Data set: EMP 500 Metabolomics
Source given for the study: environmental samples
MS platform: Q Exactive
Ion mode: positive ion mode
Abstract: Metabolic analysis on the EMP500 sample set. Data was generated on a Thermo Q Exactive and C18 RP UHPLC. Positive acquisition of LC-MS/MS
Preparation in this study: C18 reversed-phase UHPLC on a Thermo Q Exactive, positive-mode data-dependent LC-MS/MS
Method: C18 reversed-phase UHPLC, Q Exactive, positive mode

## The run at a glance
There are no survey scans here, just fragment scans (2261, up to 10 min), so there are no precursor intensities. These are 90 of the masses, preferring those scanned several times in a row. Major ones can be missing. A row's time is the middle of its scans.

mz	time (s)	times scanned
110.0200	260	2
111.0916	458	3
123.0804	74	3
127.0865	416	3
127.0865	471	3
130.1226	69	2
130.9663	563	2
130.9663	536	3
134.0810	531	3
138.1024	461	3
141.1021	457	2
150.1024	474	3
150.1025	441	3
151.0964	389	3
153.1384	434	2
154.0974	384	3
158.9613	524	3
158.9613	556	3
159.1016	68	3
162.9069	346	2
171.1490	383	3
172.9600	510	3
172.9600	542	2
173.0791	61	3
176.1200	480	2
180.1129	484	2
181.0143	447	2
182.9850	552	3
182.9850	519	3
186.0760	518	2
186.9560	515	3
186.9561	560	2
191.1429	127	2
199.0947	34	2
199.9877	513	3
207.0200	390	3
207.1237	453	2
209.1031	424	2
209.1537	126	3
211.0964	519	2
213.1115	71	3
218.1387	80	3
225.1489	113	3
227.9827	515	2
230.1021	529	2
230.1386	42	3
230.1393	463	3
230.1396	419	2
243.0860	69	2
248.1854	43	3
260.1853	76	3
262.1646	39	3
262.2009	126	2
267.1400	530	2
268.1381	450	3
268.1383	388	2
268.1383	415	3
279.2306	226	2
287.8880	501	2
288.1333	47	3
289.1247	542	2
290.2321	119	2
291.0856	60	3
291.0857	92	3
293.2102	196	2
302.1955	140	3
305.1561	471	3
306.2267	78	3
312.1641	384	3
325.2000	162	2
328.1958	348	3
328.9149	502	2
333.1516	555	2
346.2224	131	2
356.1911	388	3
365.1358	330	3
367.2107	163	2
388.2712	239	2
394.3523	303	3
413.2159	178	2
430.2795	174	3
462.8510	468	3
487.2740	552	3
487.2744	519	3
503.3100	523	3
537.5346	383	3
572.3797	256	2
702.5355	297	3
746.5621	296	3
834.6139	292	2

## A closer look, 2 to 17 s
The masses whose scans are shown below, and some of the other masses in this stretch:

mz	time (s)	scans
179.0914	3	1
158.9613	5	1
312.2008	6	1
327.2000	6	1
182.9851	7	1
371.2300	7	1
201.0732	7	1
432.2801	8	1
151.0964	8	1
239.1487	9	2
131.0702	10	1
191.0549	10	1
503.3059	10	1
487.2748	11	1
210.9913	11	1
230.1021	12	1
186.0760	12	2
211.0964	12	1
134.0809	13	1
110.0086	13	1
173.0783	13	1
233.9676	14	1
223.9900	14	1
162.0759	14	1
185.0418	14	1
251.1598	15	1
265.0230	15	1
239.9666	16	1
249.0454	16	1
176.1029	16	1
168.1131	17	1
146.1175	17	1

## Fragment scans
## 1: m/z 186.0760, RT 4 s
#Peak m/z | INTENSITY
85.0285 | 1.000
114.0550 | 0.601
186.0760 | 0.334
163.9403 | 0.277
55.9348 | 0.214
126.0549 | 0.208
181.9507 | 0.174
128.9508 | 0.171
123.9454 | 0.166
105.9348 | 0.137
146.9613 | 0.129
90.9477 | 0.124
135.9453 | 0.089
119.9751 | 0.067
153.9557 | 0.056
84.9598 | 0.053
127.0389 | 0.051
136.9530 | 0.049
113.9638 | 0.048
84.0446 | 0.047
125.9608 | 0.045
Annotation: Ion formula C8H12NO4+; adduct and structure open. A better scan would help confirm this. (p = 0.97).
Annotated peaks:
186.0760 C8H12NO4+ (precursor)
127.0389 C6H7O3+
126.0549 C6H8NO2+
114.0550 C5H8NO2+
85.0285 C4H5O2+
84.0446 C4H6NO+

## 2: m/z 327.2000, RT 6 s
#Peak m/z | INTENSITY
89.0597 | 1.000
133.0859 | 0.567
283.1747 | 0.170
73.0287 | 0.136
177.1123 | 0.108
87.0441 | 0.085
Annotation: [M+H]+ of C14H30O8, probably heptaethylene glycol, OCCOCCOCCOCCOCCOCCOCCO. (p = 0.74). Likely class: Organooxygen compounds.
Ranked candidates for C14H30O8 [M+H]+:
heptaethylene glycol, OCCOCCOCCOCCOCCOCCOCCO, p=0.74
not listed, p=0.26
Annotated peaks:
283.1747 C12H27O7+
177.1123 C8H17O4+
133.0859 C6H13O3+
89.0597 C4H9O2+
87.0441 C4H7O2+
73.0287 C3H5O2+

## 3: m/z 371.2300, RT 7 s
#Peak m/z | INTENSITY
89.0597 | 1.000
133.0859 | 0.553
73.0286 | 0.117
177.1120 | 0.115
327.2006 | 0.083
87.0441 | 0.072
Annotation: Likely Octaethylene glycol, OCCOCCOCCOCCOCCOCCOCCOCCO or a close isomer (C16H34O9, [M+H]+). (p = 0.77).
Ranked candidates for C16H34O9 [M+H]+:
Octaethylene glycol, OCCOCCOCCOCCOCCOCCOCCOCCO, p=0.46
not listed, p=0.54
Annotated peaks:
327.2006 C14H31O8+
177.1120 C8H17O4+
133.0859 C6H13O3+
89.0597 C4H9O2+
87.0441 C4H7O2+
73.0286 C3H5O2+

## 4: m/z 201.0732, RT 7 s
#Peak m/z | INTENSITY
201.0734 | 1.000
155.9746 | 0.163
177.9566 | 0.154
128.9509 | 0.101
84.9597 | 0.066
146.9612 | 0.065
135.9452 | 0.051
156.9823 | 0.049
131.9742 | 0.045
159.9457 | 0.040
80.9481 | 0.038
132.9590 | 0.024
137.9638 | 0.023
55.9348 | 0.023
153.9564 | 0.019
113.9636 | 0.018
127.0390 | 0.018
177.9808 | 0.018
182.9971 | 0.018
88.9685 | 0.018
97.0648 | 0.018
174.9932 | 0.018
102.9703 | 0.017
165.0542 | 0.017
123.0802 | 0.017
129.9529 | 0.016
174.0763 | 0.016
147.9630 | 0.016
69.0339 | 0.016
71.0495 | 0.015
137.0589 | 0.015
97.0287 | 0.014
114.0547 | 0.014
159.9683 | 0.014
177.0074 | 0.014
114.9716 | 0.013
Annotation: Likely inorganic or metal-containing ion. (p = 0.80)

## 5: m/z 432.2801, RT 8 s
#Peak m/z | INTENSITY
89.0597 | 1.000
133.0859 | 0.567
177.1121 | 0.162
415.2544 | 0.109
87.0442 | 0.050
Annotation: [M+NH4]+ of C18H38O10, probably Nonaethylene glycol, OCCOCCOCCOCCOCCOCCOCCOCCOCCO. (p = 0.88). Likely class: Organooxygen compounds.
Ranked candidates for C18H38O10 [M+NH4]+:
Nonaethylene glycol, OCCOCCOCCOCCOCCOCCOCCOCCOCCO, p=0.88
not listed, p=0.12
Annotated peaks:
415.2544 C18H39O10+
177.1121 C8H17O4+
133.0859 C6H13O3+
89.0597 C4H9O2+
87.0442 C4H7O2+

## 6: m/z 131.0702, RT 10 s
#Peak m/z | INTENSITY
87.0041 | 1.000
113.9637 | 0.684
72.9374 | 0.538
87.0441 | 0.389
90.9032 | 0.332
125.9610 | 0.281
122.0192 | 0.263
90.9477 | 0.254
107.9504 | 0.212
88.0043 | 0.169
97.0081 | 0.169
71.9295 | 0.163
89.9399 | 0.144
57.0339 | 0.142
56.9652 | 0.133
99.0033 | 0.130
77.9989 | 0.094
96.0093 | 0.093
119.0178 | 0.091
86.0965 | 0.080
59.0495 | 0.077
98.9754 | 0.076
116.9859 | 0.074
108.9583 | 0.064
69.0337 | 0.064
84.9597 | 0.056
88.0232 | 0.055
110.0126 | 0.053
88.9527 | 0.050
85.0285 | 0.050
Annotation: Best ion formula, uncertain: C6H11O3+. A better scan would help confirm this. Much of the strong signal is not assigned to this ion.

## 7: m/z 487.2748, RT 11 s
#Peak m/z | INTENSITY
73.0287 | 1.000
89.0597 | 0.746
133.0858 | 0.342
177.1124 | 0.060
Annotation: Best ion formula, uncertain: C21H43O12+. (p = 0.54).
Ranked candidates for C21H42O12 [M+H]+:
O=COCCOCCOCCOCCOCCOCCOCCOCCOCCOCCO (in silico), p=0.14
not listed, p=0.86
Annotated peaks:
177.1124 C8H17O4+
133.0858 C6H13O3+
89.0597 C4H9O2+
73.0287 C3H5O2+

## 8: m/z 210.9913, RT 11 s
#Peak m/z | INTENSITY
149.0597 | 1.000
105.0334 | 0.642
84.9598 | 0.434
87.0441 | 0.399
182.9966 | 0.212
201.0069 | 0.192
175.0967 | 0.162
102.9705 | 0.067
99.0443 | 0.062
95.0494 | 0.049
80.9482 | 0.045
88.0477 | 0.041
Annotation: Mass differences fit CO to 182.9966. Fragments with one fitting formula: 87.0441 C4H7O2+.

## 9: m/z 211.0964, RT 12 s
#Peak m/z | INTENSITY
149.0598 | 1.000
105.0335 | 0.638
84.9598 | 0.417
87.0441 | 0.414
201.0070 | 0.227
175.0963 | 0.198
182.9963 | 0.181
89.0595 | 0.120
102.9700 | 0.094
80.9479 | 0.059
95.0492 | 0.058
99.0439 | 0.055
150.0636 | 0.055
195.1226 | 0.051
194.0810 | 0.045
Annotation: [M+H]+ of C11H14O4; a weak lead is 2-(2-Hydroxyethoxy)ethyl benzoate, O=C(OCCOCCO)c1ccccc1 or something close to it. (p = 0.52). Likely class: Benzene and substituted derivatives.
Ranked candidates for C11H14O4 [M+H]+:
2-(2-Hydroxyethoxy)ethyl benzoate, O=C(OCCOCCO)c1ccccc1, p=0.42
not listed, p=0.58
Annotated peaks:
149.0598 C9H9O2+
105.0335 C7H5O+
99.0439 C5H7O2+
95.0492 C6H7O+
89.0595 C4H9O2+
87.0441 C4H7O2+

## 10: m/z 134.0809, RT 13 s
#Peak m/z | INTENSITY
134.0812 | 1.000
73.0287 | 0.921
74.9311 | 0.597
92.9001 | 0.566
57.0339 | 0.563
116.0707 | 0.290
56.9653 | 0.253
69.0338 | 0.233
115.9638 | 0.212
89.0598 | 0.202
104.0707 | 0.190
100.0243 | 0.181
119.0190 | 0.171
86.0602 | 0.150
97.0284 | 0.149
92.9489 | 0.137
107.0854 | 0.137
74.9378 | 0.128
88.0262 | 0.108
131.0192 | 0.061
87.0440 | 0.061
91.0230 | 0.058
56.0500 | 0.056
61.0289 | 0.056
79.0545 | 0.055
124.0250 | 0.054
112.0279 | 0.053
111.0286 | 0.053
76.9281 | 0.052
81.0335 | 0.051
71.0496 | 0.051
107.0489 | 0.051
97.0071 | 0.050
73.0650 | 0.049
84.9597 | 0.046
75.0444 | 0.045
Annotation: Ion formula C5H12NO3+; adduct and structure open.

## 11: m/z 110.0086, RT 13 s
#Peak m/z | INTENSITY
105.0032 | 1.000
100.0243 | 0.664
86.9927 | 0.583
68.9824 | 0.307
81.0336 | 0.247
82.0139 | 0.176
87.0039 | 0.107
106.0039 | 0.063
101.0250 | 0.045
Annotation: Reads as magnesium adduct ion (MgC3H4NO2+). (p = 0.96)

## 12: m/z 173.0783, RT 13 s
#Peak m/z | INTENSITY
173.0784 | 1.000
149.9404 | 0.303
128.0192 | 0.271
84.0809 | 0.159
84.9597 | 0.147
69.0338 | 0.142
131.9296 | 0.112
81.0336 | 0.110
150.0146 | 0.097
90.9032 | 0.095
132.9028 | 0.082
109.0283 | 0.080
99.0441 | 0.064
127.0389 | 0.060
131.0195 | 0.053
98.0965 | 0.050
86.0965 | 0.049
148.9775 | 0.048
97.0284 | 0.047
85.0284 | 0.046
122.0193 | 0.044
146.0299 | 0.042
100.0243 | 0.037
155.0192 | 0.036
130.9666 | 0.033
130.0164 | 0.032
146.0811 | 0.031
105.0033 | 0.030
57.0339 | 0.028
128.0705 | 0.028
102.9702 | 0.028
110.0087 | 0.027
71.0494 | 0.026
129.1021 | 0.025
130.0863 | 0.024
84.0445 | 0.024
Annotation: Fragments with one fitting formula: 97.0284 C5H5O2+.

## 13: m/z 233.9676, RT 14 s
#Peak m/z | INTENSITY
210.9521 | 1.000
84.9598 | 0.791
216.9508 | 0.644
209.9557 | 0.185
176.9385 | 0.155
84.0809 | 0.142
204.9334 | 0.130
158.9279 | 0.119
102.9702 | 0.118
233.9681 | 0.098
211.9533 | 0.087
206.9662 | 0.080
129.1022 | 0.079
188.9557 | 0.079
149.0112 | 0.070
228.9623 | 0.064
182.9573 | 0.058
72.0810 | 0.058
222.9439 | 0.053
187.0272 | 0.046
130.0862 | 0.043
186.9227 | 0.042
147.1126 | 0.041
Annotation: Likely inorganic or metal-containing ion. (p = 0.80)

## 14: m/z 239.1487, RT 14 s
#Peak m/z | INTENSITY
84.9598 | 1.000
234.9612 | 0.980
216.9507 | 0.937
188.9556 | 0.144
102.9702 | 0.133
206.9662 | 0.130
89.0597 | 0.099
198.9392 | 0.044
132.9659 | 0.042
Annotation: Ion formula C10H23O6+; adduct and structure open. Much of the strong signal is not assigned to this ion.

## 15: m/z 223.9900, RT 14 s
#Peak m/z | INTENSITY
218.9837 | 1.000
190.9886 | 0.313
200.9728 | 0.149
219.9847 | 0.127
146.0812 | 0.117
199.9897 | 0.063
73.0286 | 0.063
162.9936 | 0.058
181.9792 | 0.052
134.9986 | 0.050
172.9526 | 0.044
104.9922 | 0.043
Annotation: Likely metal adduct ion. (p = 0.58)

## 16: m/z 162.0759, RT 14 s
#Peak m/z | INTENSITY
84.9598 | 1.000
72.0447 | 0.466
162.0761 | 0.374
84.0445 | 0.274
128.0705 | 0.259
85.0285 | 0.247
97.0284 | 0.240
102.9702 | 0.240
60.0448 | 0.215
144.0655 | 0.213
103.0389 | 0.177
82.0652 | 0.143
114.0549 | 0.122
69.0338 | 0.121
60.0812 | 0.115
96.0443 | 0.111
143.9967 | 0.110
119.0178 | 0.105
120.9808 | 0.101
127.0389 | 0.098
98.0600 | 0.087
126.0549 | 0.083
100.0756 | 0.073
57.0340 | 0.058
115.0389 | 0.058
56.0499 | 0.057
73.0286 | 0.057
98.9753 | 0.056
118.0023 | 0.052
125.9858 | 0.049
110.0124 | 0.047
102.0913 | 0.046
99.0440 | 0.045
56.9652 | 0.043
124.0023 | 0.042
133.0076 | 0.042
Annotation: Ion formula C6H12NO4+; adduct and structure open. (p = 1.00).
Annotated peaks:
162.0761 C6H12NO4+ (precursor)
144.0655 C6H10NO3+
127.0389 C6H7O3+
126.0549 C6H8NO2+
115.0389 C5H7O3+
114.0549 C5H8NO2+
103.0389 C4H7O3+
100.0756 C5H10NO+
99.0440 C5H7O2+
98.0600 C5H8NO+
97.0284 C5H5O2+
96.0443 C5H6NO+
85.0285 C4H5O2+
84.0445 C4H6NO+
82.0652 C5H8N+
73.0286 C3H5O2+
72.0447 C3H6NO+
69.0338 C4H5O+
60.0812 C3H10N+
60.0448 C2H6NO+
57.0340 C3H5O+
56.0499 C3H6N+

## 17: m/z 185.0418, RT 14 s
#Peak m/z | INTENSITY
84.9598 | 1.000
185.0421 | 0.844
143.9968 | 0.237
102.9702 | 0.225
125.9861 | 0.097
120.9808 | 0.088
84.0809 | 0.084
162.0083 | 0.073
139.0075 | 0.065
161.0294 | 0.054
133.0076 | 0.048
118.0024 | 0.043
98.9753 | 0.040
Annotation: Best ion formula, uncertain: C6H10NaO5+. A better scan would help confirm this. Much of the strong signal is not assigned to this ion.

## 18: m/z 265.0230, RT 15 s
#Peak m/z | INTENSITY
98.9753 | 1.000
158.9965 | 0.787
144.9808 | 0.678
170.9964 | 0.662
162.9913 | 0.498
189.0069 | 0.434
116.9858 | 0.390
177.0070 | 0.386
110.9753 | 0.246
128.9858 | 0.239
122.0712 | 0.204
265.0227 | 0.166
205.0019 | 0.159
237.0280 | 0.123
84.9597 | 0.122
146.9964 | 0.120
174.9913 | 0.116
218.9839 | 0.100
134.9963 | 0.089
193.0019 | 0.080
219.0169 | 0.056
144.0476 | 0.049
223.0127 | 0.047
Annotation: Reads as calcium adduct ion (CaC7H13O8+). (p = 0.97)

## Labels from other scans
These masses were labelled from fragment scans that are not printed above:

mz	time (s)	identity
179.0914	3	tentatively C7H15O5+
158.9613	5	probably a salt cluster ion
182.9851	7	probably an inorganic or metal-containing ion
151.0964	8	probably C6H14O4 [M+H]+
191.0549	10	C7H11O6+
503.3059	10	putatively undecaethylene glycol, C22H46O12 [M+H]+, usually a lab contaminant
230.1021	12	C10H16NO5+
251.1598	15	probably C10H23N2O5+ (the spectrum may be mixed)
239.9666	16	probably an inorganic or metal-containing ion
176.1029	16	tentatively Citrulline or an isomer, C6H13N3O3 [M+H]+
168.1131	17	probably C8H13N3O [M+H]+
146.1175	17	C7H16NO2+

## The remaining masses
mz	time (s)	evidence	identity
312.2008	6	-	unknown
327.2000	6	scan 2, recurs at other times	likely heptaethylene glycol, C14H30O8 [M+H]+, usually a lab contaminant (perhaps background, or a peak's tail)
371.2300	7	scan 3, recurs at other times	likely Octaethylene glycol or an isomer, C16H34O9 [M+H]+, usually a lab contaminant (perhaps background, or a peak's tail)
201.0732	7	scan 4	probably an inorganic or metal-containing ion
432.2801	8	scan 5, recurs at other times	likely Nonaethylene glycol, C18H38O10 [M+NH4]+, usually a lab contaminant (perhaps background, or a peak's tail)
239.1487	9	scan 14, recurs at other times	probably C10H23O6+ (the spectrum may be mixed) (perhaps background, or a peak's tail)
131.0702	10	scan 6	tentatively C6H11O3+ (the spectrum may be mixed)
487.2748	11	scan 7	tentatively C21H43O12+
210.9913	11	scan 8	unknown
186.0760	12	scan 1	probably C8H12NO4+
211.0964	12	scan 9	tentatively 2-(2-Hydroxyethoxy)ethyl benzoate or an isomer, C11H14O4 [M+H]+, usually a lab contaminant
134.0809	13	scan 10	probably C5H12NO3+
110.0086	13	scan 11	probably a magnesium adduct ion
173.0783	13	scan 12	unknown
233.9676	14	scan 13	probably an inorganic or metal-containing ion
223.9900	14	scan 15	probably a metal adduct ion
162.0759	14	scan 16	C6H12NO4+
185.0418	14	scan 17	tentatively C6H10NaO5+ (the spectrum may be mixed)
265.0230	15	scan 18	probably a calcium adduct ion
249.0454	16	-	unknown